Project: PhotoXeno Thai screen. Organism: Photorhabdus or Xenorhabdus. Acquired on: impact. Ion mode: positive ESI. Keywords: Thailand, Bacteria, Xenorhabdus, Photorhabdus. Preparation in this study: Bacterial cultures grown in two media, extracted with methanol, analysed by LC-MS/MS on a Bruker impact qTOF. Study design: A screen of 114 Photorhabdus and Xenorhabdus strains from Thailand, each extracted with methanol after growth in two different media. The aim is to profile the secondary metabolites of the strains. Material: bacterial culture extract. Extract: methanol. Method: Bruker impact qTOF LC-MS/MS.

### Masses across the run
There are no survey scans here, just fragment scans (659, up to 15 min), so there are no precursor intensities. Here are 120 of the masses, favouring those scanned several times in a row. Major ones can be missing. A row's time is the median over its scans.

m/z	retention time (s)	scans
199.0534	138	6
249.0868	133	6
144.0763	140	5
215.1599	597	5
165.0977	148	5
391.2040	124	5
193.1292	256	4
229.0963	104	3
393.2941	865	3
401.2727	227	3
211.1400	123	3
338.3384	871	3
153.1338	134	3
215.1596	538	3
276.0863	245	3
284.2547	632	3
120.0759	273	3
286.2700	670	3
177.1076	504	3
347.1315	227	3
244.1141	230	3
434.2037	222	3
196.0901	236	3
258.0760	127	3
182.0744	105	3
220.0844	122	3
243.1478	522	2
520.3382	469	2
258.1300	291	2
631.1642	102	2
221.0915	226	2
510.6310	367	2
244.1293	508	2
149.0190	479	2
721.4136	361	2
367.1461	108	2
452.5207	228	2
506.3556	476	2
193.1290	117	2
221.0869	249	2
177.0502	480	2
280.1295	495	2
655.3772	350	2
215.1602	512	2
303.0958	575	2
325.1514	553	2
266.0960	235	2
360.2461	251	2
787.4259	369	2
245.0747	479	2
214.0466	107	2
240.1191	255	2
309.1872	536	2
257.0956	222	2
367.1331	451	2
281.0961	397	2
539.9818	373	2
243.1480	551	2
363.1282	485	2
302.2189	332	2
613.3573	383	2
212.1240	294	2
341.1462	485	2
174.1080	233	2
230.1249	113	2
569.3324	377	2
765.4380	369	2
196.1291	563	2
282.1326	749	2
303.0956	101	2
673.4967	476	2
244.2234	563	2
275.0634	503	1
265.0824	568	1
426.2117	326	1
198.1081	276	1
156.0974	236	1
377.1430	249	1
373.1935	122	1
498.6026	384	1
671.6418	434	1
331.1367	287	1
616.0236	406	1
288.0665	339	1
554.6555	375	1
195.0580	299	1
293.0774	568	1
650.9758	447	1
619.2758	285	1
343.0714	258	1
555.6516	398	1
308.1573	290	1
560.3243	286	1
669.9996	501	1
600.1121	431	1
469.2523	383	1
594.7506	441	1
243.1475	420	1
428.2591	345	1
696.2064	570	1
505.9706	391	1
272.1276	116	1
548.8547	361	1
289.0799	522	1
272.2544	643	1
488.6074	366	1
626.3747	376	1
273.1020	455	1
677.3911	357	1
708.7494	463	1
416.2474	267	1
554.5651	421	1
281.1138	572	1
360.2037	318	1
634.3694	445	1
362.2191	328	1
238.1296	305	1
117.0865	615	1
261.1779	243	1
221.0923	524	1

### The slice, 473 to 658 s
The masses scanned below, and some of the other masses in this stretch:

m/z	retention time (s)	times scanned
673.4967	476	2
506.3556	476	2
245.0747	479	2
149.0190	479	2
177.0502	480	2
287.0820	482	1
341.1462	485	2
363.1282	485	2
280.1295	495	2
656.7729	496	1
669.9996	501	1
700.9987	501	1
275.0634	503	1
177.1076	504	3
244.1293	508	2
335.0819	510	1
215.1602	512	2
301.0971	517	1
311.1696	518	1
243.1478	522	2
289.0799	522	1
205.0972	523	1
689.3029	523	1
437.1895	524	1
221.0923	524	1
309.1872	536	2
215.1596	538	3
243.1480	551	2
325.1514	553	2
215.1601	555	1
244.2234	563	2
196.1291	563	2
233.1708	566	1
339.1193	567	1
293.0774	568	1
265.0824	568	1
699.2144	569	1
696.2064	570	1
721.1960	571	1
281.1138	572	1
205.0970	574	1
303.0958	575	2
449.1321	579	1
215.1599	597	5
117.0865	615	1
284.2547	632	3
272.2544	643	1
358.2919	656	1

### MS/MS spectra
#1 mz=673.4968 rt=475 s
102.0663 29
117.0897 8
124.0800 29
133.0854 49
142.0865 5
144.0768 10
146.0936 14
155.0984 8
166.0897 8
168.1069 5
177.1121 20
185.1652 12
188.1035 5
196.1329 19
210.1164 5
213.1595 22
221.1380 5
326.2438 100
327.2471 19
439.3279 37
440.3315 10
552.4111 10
Tentatively CNC(C(=O)NC(C(=O)N(C)C(C(=O)N(C)C(C(=O)N(C)C(C(=O)NCCc1ccccc1)C(C)C)C(C)C)C(C)C)C(C)C)C(C)C or a related isomer (C37H64N6O5, [M+H]+). Confidence 0.52. Likely class: Carboxylic acids and derivatives.
Annotated peaks: 102.0663 C3H8N3O+; 117.0897 C6H13O2+; 142.0865 C7H12NO2+; 144.0768 C5H10N3O2+; 185.1652 C10H21N2O+; 196.1329 C11H18NO2+; 210.1164 C5H16N5O4+; 213.1595 C11H21N2O2+
Possible structures for C37H64N6O5 [M+H]+ (probability): 32% CNC(C(=O)NC(C(=O)N(C)C(C(=O)N(C)C(C(=O)N(C)C(C(=O)NCCc1ccccc1)C(C)C)C(C)C)C(C)C)C(C)C)C(C)C; 68% other

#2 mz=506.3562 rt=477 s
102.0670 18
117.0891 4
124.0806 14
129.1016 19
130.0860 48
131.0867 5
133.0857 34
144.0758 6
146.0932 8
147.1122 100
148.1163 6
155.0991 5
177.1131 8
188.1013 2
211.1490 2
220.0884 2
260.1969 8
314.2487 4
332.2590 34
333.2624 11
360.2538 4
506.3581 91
Ion C28H48N3O5+, likely [M+H]+ of C28H47N3O5; structure open. Confidence 0.79.
Annotated peaks: 129.1016 C6H13N2O+; 130.0860 C6H12NO2+; 144.0758 C5H10N3O2+; 147.1122 C6H15N2O2+; 314.2487 C21H32NO+; 332.2590 C21H34NO2+; 506.3581 C28H48N3O5+ precursor

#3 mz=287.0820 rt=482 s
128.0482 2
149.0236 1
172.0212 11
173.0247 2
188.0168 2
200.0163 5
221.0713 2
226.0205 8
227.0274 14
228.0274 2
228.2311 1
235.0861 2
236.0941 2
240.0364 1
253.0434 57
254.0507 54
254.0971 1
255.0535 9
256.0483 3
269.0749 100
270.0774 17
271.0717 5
Formula candidates: C15H15N2O2S+, score 0.66. The first would be C15H14N2O2S as [M+H]+. Assuming C15H15N2O2S+: peaks explained: 269.0749 C15H13N2OS+, 253.0434 C14H9N2OS+, 227.0274 C12H7N2OS+, 200.0163 C11H6NOS+, 172.0212 C10H6NS+. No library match.

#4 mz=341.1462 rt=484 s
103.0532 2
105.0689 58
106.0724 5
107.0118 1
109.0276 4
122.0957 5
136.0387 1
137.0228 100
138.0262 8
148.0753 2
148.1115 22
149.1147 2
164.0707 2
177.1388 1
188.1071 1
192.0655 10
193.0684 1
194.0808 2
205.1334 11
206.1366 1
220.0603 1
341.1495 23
Ion C19H21N2O4+, likely [M+H]+ of C19H20N2O4; structure open. Confidence 0.95. Likely class: Carboxylic acids and derivatives.
Annotated peaks: 105.0689 C8H9+; 109.0276 C6H5O2+; 122.0957 C8H12N+; 137.0228 C7H5O3+; 148.1115 C10H14N+; 192.0655 C10H10NO3+; 205.1334 C12H17N2O+; 341.1495 C19H21N2O4+ precursor

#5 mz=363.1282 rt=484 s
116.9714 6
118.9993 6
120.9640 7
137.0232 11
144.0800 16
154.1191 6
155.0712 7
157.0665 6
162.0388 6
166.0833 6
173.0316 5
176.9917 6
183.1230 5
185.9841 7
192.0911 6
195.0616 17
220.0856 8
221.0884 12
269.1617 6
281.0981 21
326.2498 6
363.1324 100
Comes out with scan 4, and together they fit one molecule, C19H20N2O4, as [M+H]+ there and [M+Na]+ here. The ion is then C19H20N2NaO4+.
Annotated peaks: 137.0232 C7H5O3+; 144.0800 C10H10N+; 155.0712 C8H11O3+; 195.0616 C8H12NaO4+; 363.1324 C19H20N2NaO4+ precursor

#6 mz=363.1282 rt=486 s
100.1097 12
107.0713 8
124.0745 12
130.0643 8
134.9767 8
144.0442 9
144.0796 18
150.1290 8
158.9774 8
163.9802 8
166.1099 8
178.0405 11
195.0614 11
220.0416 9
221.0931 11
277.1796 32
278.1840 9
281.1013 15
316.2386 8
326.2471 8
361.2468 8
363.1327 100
Comes out with scan 4, and together they fit one molecule, C19H20N2O4, as [M+H]+ there and [M+Na]+ here. That would make the ion C19H20N2NaO4+.
Annotated peaks: 100.1097 C6H14N+; 107.0713 C4H11O3+; 124.0745 C7H10NO+; 130.0643 C9H8N+; 144.0442 C9H6NO+; 144.0796 C10H10N+; 195.0614 C8H12NaO4+; 363.1327 C19H20N2NaO4+ precursor

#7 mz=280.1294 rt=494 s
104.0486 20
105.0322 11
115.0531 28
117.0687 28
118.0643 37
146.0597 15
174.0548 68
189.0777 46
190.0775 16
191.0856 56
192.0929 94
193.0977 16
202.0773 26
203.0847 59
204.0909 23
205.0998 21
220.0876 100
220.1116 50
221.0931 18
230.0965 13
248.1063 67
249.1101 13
Losses from the precursor: C2H5NO2 to 205.0998. Formula candidates: C18H18NO2+, score 0.44. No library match.

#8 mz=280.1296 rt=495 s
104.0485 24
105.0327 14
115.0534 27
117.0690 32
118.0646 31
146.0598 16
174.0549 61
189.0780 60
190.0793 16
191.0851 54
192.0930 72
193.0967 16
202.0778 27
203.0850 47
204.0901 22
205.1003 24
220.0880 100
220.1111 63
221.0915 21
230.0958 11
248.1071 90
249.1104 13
Reads as calcium adduct ion (CaC12H25O3Na+). Confidence 0.56.

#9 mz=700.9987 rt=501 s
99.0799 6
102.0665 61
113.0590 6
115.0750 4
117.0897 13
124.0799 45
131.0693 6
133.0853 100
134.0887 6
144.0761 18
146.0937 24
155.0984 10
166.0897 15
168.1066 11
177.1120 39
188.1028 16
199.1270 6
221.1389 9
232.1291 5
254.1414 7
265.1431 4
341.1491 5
Level 4: C18H20BrF3N4O17 | [M+H]+.
Annotated peaks: 99.0799 C6H11O+; 102.0665 C3H8N3O+; 113.0590 C6H9O2+; 115.0750 C6H11O2+; 117.0897 C6H13O2+; 144.0761 C5H10N3O2+; 188.1028 C7H14N3O3+

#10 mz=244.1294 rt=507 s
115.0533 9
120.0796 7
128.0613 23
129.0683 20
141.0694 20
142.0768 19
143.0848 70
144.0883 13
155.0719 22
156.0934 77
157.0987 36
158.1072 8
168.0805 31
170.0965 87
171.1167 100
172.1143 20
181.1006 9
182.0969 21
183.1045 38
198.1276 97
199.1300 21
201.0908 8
Ion C15H18NO2+, likely [M+H]+ of C15H17NO2; structure open. Confidence 0.73.
Annotated peaks: 115.0533 C9H7+; 120.0796 C8H10N+; 129.0683 C10H9+; 141.0694 C11H9+; 143.0848 C11H11+; 168.0805 C12H10N+ loss of C3H8O2; 170.0965 C12H12N+ loss of C3H6O2; 171.1167 C13H15+ loss of C2H3NO2; 181.1006 C14H13+ loss of CH5NO2; 182.0969 C13H12N+ loss of C2H6O2; 198.1276 C14H16N+ loss of CH2O2; 201.0908 C13H13O2+ loss of C2H5N

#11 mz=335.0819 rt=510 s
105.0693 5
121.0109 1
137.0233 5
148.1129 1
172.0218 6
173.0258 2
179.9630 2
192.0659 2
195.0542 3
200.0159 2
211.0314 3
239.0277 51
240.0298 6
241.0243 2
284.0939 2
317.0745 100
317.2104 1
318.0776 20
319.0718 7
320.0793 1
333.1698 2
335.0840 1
Ion C19H15N2O2S+, likely [M+H]+ of C19H14N2O2S; structure open. Confidence 0.95.
Annotated peaks: 105.0693 C8H9+; 172.0218 C10H6NS+; 239.0277 C13H7N2OS+ loss of C6H8O; 317.0745 C19H13N2OS+ loss of H2O; 335.0840 C19H15N2O2S+ precursor

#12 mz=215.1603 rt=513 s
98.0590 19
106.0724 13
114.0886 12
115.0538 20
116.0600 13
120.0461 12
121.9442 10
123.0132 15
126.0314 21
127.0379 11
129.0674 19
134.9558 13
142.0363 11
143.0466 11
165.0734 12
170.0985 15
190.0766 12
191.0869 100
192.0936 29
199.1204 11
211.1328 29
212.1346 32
No confident formula. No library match.

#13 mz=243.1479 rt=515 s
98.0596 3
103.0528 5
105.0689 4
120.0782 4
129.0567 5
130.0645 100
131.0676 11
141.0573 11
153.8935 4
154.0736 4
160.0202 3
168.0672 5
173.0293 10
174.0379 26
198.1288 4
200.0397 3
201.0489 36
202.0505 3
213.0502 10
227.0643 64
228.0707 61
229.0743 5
Ion formula probably C15H19N2O+. Much of the strong signal is not assigned to this ion.

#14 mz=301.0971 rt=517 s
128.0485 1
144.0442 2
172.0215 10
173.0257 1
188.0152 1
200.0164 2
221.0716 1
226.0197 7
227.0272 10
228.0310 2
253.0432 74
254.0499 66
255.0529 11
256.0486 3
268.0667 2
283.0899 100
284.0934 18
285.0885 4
Ion C16H17N2O2S+, likely [M+H]+ of C16H16N2O2S; structure open. Confidence 0.95.
Annotated peaks: 172.0215 C10H6NS+; 227.0272 C12H7N2OS+ loss of C4H10O; 253.0432 C14H9N2OS+; 283.0899 C16H15N2OS+ loss of H2O

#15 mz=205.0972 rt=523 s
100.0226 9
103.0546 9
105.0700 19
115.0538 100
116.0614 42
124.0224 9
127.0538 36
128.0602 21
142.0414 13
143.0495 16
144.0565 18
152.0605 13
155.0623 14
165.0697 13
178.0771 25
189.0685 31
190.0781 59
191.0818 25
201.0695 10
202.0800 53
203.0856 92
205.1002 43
Ion formula probably C16H13+. A better scan would help confirm this. Confidence 0.80.
Annotated peaks: 103.0546 C8H7+; 105.0700 C8H9+; 115.0538 C9H7+ loss of C7H6; 127.0538 C10H7+ loss of C6H6; 165.0697 C13H9+ loss of C3H4; 189.0685 C15H9+ loss of CH4; 205.1002 C16H13+ precursor

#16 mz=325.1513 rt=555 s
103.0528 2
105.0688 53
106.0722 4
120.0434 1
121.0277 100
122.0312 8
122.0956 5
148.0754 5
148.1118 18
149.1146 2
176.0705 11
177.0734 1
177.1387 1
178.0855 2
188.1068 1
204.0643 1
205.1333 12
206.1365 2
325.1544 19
Ion C19H21N2O3+, likely [M+H]+ of C19H20N2O3; structure open. Confidence 0.95. Likely class: Carboxylic acids and derivatives.
Annotated peaks: 105.0688 C8H9+; 121.0277 C7H5O2+; 122.0956 C8H12N+; 148.0754 C9H10NO+; 148.1118 C10H14N+; 176.0705 C10H10NO2+; 205.1333 C12H17N2O+; 325.1544 C19H21N2O3+ precursor
Possible structures for C19H20N2O3 [M+H]+ (probability): 50% CC1OC(c2ccccc2O)=NC1C(=O)NCCc1ccccc1; 50% other

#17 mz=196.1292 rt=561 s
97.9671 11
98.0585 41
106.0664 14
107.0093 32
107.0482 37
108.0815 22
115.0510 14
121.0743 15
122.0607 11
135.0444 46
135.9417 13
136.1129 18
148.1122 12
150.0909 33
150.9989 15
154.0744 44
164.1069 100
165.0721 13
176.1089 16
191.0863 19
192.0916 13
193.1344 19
No confident formula. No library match.

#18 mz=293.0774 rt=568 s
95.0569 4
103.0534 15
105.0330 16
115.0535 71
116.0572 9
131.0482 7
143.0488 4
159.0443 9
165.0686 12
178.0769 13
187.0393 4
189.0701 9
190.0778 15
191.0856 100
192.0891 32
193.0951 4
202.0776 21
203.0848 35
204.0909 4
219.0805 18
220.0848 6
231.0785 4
Ion C18H13O4+, likely [M+H]+ of C18H12O4; structure open. Confidence 0.94.
Annotated peaks: 103.0534 C8H7+; 105.0330 C7H5O+; 115.0535 C9H7+; 131.0482 C9H7O+; 143.0488 C10H7O+; 159.0443 C10H7O2+; 165.0686 C13H9+; 189.0701 C15H9+; 191.0856 C15H11+; 203.0848 C16H11+ loss of C2H2O4; 219.0805 C16H11O+ loss of C2H2O3
Possible structures for C18H12O4 [M+H]+ (probability): 17% O=C1OC(=O)C2C1C1OC2(c2ccccc2)c2ccccc21; 14% Ralfuranone I, O=C(O)C1=C(c2ccccc2)C(=Cc2ccccc2)C(=O)O1; 4% 3,6-diphenylcyclohexane-1,2,4,5-tetrone, O=C1C(=O)C(c2ccccc2)C(=O)C(=O)C1c1ccccc1; 65% other

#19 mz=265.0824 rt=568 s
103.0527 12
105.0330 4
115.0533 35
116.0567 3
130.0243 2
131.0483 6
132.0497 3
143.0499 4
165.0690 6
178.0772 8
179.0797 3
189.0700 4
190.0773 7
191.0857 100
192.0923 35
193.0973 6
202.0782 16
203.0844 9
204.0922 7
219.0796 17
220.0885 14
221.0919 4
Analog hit: xenofuranone | COC1=C(c2ccccc2)C(Cc2ccccc2)OC1=O | [M+H]+ | delta -16.0313 | -CH4. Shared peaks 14, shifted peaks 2. That gives C17H12O3 ([M+H]+). The link is tentative.
Annotated peaks: 103.0527 C8H7+; 105.0330 C7H5O+; 115.0533 C9H7+; 131.0483 C9H7O+; 143.0499 C10H7O+; 165.0690 C13H9+; 189.0700 C15H9+ loss of C2H4O3; 191.0857 C15H11+ loss of C2H2O3; 203.0844 C16H11+ loss of CH2O3; 219.0796 C16H11O+ loss of CH2O2

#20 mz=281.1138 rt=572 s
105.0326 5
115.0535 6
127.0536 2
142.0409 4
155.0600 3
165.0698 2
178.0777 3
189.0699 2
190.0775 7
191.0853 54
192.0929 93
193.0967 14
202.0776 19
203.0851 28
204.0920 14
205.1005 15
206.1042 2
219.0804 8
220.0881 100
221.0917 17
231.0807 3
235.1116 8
Formula only (level 4): C18H16O3, [M+H]+.
Annotated peaks: 105.0326 C7H5O+; 115.0535 C9H7+; 191.0853 C15H11+ loss of C3H6O3; 203.0851 C16H11+ loss of C2H6O3; 205.1005 C16H13+ loss of C2H4O3; 219.0804 C16H11O+ loss of C2H6O2; 235.1116 C17H15O+ loss of CH2O2

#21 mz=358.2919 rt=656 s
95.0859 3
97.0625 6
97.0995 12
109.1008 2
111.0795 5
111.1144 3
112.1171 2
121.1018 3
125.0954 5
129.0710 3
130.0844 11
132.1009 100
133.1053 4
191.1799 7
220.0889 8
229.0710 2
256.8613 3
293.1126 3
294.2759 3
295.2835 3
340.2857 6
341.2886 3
Composition C20H40NO4+; not identified further. Confidence 1.00. Likely class: Carboxylic acids and derivatives.
Annotated peaks: 97.0625 C6H9O+; 97.0995 C7H13+; 111.0795 C7H11O+; 125.0954 C8H13O+; 130.0844 C6H12NO2+; 132.1009 C6H14NO2+; 191.1799 C14H23+; 340.2857 C20H38NO3+ loss of H2O

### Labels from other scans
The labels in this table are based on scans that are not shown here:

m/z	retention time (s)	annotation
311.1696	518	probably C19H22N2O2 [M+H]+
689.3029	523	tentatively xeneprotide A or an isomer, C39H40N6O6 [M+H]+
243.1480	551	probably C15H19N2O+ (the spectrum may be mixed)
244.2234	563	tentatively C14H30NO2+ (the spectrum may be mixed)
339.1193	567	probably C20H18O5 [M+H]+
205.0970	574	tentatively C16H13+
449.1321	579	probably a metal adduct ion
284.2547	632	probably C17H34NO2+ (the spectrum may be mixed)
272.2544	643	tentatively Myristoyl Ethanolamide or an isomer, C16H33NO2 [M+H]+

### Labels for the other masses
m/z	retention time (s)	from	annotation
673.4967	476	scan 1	tentatively CNC(C(=O)NC(C(=O)N(C)C(C(=O)N(C)C(C(=O)N(C)C(C(=O)NCCc1ccccc1)C(C)C)C(C)C)C(C)C)C(C)C)C(C)C or an isomer, C37H64N6O5 [M+H]+
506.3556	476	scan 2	probably C28H47N3O5 [M+H]+
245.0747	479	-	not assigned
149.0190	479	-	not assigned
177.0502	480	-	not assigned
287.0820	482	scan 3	not assigned
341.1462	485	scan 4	probably C19H20N2O4 [M+H]+
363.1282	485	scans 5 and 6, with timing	probably [M+Na]+ of the molecule that gives 341.1462 (C19H20N2O4)
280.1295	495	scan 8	probably a calcium adduct ion
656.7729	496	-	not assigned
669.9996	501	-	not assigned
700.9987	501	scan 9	probably C18H20BrF3N4O17 [M+H]+
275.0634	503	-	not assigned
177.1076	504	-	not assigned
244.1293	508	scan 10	probably C15H17NO2 [M+H]+
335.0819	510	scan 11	probably C19H14N2O2S [M+H]+
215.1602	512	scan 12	not assigned
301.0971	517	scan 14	probably C16H16N2O2S [M+H]+
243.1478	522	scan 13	tentatively C15H19N2O+ (the spectrum may be mixed)
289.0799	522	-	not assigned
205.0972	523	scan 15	tentatively C16H13+
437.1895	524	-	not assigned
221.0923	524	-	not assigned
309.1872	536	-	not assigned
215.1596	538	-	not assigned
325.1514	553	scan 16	probably C19H20N2O3 [M+H]+
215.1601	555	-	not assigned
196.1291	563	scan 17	not assigned
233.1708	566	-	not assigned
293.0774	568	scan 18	probably C18H12O4 [M+H]+
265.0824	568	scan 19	probably C17H12O3 [M+H]+
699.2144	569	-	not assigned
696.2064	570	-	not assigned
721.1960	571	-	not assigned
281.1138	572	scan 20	probably C18H16O3 [M+H]+
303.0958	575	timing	probably [M+Na]+ of the molecule that gives 281.1138 (C18H16O3)
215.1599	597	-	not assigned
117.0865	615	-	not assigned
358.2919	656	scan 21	C20H40NO4+

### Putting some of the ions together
- At 485 s, 2 masses probably come from one molecule, C19H20N2O4: 341.1462 [M+H]+ and 363.1282 [M+Na]+.
- At 572 s, 2 masses probably come from one molecule, C18H16O3: 281.1138 [M+H]+ and 303.0958 [M+Na]+.